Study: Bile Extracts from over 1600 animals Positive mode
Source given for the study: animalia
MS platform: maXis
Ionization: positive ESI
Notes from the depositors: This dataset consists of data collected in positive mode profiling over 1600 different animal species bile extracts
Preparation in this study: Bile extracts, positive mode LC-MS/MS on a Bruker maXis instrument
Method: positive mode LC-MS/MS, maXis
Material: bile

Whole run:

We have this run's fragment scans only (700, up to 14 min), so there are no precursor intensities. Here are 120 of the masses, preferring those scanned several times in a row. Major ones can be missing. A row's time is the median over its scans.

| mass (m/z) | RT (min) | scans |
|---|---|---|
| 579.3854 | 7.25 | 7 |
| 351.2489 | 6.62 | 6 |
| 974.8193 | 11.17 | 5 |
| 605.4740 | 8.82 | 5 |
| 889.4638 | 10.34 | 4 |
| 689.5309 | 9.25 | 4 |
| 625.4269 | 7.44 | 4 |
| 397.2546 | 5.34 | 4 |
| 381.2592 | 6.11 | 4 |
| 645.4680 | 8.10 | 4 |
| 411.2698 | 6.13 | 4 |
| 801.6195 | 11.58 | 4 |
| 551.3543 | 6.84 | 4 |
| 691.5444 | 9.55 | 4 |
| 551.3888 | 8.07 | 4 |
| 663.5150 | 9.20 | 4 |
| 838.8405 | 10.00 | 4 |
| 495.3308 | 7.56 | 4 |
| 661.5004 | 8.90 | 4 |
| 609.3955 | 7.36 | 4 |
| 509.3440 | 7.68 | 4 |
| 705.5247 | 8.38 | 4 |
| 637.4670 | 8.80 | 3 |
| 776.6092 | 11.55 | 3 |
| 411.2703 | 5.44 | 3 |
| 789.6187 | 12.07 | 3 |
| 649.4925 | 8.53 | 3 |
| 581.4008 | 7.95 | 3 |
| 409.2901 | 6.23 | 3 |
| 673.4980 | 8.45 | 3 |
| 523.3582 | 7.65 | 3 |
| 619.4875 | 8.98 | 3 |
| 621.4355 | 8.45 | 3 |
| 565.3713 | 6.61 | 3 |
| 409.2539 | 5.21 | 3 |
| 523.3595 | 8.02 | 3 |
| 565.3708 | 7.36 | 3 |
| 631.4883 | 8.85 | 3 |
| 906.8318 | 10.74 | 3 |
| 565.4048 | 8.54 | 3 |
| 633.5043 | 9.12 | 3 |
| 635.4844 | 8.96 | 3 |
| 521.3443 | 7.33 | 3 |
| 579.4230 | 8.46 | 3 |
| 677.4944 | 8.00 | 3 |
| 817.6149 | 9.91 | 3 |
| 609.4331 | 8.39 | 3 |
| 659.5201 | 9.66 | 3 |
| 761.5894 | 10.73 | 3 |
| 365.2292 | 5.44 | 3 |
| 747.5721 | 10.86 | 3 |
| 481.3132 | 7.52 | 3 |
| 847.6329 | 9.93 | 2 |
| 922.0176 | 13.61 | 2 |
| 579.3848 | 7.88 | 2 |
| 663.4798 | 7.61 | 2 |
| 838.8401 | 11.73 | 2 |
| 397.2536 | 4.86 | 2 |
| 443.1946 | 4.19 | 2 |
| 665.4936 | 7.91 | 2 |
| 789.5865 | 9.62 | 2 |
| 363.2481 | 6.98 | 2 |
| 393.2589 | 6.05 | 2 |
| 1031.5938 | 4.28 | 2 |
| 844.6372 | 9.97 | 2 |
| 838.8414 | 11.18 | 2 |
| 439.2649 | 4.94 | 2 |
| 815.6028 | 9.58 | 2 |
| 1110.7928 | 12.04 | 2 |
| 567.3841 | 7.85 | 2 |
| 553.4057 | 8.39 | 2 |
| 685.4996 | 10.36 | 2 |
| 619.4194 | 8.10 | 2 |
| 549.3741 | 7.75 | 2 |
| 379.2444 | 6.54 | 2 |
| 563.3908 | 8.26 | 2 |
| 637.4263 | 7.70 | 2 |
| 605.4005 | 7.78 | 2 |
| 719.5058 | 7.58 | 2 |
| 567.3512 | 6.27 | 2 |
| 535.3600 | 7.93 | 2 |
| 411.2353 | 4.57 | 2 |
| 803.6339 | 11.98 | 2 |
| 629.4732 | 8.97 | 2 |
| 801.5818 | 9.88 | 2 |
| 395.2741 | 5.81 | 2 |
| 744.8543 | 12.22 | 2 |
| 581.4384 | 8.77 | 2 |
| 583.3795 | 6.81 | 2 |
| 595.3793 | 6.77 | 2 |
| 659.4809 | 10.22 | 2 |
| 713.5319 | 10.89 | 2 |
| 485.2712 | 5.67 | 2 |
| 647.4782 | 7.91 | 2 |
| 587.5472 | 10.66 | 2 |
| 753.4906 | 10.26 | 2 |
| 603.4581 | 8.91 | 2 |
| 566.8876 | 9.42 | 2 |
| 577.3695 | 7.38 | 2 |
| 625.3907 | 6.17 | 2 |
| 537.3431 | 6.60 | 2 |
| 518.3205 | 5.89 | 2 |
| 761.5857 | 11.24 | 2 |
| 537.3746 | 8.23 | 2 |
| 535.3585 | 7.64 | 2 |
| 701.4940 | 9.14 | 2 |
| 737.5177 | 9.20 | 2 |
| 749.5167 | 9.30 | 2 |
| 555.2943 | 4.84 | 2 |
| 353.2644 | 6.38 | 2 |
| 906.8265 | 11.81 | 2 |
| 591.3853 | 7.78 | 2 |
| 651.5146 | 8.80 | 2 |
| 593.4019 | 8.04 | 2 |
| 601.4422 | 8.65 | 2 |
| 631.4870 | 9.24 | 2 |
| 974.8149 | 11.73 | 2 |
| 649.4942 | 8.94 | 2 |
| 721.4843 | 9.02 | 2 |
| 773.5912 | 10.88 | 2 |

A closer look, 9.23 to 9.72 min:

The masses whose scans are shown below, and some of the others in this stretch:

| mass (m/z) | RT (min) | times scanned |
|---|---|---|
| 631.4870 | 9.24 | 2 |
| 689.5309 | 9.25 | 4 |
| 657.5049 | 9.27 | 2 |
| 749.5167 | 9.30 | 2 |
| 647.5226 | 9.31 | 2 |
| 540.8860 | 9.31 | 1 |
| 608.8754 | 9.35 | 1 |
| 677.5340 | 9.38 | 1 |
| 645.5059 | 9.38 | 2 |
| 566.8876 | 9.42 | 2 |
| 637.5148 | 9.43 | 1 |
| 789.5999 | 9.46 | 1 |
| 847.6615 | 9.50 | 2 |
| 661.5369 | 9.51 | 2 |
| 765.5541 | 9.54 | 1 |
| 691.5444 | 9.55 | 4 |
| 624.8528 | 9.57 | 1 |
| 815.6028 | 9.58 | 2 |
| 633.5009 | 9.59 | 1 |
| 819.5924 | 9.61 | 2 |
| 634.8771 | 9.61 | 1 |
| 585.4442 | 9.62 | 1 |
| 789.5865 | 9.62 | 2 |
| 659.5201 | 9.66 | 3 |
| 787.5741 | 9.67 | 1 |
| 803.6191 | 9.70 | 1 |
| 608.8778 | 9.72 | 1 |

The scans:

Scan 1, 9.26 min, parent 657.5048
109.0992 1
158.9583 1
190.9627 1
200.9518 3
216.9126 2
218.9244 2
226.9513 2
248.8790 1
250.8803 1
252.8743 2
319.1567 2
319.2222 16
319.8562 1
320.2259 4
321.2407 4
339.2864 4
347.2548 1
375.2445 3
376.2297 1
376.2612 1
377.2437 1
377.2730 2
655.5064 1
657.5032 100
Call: Ion C39H70NaO6+, likely [M+Na]+ of C39H70O6; structure open.
Fragment ions: 657.5032 = C39H70NaO6+ (precursor) | 319.2222 = C18H32NaO3+

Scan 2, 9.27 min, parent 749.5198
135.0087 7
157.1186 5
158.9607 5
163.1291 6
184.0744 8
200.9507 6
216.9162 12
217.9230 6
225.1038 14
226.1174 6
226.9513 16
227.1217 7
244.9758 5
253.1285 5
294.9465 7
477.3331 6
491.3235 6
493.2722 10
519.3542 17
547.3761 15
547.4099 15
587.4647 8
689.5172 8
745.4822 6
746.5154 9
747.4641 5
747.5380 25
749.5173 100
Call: Neutral losses: C6H10O5 to 587.4647.

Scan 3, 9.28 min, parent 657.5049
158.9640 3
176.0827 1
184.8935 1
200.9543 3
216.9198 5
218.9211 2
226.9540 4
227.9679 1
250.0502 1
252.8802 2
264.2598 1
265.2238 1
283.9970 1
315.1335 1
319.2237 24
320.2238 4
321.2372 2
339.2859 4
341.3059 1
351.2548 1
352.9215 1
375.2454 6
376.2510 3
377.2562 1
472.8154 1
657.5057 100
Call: Best ion formula, uncertain: C39H70NaO6+. This scan alone may not settle the call.

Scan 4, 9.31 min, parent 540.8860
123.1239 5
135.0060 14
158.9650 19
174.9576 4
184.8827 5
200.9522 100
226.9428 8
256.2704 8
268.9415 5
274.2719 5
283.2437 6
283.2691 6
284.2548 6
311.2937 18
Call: Reads as inorganic or metal-containing ion.

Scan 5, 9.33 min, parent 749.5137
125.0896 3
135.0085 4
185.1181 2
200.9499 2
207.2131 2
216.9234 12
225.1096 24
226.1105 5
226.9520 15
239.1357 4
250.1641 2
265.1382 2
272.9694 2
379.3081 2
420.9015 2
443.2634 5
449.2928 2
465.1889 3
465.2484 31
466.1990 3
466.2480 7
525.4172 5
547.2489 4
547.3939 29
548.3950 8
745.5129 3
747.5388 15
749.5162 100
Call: Best ion formula, uncertain: C38H73N2O12+.
Fragment ions: 749.5162 = C38H73N2O12+ (precursor) | 547.3939 = C28H55N2O8+ | 525.4172 = C31H57O6+ | 265.1382 = C10H21N2O6+ | 250.1641 = C11H24NO5+ | 185.1181 = C10H17O3+

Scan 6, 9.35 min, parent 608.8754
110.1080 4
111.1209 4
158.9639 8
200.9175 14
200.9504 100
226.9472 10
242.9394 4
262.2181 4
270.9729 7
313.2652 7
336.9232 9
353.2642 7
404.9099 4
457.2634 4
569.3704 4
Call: Reads as inorganic or metal-containing ion.

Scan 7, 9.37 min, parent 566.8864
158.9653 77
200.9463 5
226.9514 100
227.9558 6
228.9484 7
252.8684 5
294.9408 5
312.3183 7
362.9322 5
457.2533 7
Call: Reads as salt cluster ion.

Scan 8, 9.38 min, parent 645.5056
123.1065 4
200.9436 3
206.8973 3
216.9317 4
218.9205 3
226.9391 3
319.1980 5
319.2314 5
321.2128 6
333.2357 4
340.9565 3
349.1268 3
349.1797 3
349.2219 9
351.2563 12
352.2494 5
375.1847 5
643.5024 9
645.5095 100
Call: Best ion formula, uncertain: C38H70NaO6+. This scan alone may not settle the call.

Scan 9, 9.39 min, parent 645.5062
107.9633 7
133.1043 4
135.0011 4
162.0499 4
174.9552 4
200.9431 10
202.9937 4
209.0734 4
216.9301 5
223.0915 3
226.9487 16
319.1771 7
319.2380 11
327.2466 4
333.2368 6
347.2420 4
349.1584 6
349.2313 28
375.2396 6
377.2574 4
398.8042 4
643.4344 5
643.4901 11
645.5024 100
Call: Best ion formula, uncertain: C38H70NaO6+. This scan alone may not settle the call.

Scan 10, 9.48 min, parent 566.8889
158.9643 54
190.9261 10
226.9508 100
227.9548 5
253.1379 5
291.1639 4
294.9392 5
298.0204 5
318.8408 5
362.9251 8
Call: Reads as salt cluster ion.

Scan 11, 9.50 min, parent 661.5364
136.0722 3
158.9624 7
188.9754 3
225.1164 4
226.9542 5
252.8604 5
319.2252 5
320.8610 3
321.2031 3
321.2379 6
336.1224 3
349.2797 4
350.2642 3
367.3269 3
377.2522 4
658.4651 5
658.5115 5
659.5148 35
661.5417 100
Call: Best ion formula, uncertain: C36H73N2O8+. This scan alone may not settle the call.

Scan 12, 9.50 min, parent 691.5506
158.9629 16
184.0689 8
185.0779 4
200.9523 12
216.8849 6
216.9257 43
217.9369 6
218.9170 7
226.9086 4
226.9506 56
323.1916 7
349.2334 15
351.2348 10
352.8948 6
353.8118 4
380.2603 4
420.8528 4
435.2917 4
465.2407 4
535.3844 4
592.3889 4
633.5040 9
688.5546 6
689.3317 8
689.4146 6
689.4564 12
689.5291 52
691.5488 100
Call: Unassigned.

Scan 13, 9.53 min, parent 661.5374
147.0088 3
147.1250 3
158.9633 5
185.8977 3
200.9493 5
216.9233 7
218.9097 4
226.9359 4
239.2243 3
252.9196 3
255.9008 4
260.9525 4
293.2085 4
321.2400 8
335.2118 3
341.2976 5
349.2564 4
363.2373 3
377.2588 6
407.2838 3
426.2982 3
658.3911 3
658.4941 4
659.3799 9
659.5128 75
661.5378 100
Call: Best ion formula, uncertain: C36H73N2O8+. This scan alone may not settle the call.

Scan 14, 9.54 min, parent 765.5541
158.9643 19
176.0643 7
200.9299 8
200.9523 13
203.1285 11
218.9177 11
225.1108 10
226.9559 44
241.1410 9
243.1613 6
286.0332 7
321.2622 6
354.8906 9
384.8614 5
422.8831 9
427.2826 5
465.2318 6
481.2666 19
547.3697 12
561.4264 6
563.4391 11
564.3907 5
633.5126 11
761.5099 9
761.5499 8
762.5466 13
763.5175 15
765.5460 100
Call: Composition C43H78N2O7P+; not identified further. This ion alone may not settle the call.

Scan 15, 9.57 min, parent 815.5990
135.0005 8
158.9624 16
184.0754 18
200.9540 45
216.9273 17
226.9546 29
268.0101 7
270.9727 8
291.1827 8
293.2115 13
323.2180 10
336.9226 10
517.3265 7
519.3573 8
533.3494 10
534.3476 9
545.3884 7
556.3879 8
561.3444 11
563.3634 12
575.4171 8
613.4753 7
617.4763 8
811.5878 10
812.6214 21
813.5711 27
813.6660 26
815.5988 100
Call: Best ion formula, uncertain: C48H84N2O6P+. This scan alone may not settle the call.

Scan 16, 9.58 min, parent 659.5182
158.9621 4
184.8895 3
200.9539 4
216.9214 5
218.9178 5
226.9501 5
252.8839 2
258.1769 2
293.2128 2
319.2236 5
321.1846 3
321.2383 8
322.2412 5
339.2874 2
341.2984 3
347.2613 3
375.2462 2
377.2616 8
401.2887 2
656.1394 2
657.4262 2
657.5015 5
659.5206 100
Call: Best ion formula, uncertain: C39H72NaO6+. This scan alone may not settle the call.

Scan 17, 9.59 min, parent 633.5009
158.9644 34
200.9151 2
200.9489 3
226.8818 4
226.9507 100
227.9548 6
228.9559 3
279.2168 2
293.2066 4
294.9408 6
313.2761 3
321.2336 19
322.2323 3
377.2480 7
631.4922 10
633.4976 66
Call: Reads as inorganic or metal-containing ion.

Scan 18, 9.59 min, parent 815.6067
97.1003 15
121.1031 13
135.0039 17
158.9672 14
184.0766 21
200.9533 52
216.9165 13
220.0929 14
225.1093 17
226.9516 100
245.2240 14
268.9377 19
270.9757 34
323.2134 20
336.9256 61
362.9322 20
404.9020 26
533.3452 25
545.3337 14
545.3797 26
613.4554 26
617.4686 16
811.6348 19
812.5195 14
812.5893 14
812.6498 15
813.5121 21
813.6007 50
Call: Best ion formula, uncertain: C48H84N2O6P+. This scan alone may not settle the call.

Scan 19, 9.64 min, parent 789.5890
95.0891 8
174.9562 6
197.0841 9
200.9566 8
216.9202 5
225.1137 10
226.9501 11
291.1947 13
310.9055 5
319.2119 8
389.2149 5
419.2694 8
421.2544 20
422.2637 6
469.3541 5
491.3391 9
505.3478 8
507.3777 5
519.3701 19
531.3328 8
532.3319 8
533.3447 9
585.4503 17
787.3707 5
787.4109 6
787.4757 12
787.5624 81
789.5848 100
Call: Best ion formula, uncertain: C46H82N2O6P+. This scan alone may not settle the call.

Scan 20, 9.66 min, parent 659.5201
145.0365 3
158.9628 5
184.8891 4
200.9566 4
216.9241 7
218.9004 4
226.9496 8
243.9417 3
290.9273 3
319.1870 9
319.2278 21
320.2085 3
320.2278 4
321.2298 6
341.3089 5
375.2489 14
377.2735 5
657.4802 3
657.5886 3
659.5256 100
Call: Best ion formula, uncertain: C39H72NaO6+. This scan alone may not settle the call.

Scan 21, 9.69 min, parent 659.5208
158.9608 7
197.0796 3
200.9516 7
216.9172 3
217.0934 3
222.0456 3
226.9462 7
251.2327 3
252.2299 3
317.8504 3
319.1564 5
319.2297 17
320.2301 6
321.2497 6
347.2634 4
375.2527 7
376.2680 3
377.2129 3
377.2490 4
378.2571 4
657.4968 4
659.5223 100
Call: Best ion formula, uncertain: C39H72NaO6+. This scan alone may not settle the call.

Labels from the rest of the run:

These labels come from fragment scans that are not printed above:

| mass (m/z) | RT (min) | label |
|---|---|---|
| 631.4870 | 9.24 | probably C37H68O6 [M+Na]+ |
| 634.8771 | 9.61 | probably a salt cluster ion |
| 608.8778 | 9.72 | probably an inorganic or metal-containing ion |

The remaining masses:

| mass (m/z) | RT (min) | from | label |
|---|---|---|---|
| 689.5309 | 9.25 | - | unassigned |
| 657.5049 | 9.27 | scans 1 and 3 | probably C39H70O6 [M+Na]+ |
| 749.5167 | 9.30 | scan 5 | tentatively C38H73N2O12+ |
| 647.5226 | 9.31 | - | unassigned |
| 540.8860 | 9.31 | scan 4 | probably an inorganic or metal-containing ion |
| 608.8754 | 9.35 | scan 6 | probably an inorganic or metal-containing ion |
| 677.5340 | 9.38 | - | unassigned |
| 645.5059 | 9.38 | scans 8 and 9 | tentatively C38H70NaO6+ |
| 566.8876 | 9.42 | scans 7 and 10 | probably a salt cluster ion |
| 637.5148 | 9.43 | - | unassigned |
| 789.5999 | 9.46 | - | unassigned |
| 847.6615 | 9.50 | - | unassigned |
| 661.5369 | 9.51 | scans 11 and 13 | tentatively C36H73N2O8+ |
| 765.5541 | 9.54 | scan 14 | probably C43H78N2O7P+ |
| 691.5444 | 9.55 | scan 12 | unassigned |
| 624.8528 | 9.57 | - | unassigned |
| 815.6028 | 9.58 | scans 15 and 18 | tentatively C48H84N2O6P+ |
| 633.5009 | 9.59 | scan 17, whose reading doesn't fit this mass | unassigned |
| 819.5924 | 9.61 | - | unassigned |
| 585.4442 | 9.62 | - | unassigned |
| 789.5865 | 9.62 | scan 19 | tentatively C46H82N2O6P+ |
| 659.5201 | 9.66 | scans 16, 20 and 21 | tentatively C39H72NaO6+ |
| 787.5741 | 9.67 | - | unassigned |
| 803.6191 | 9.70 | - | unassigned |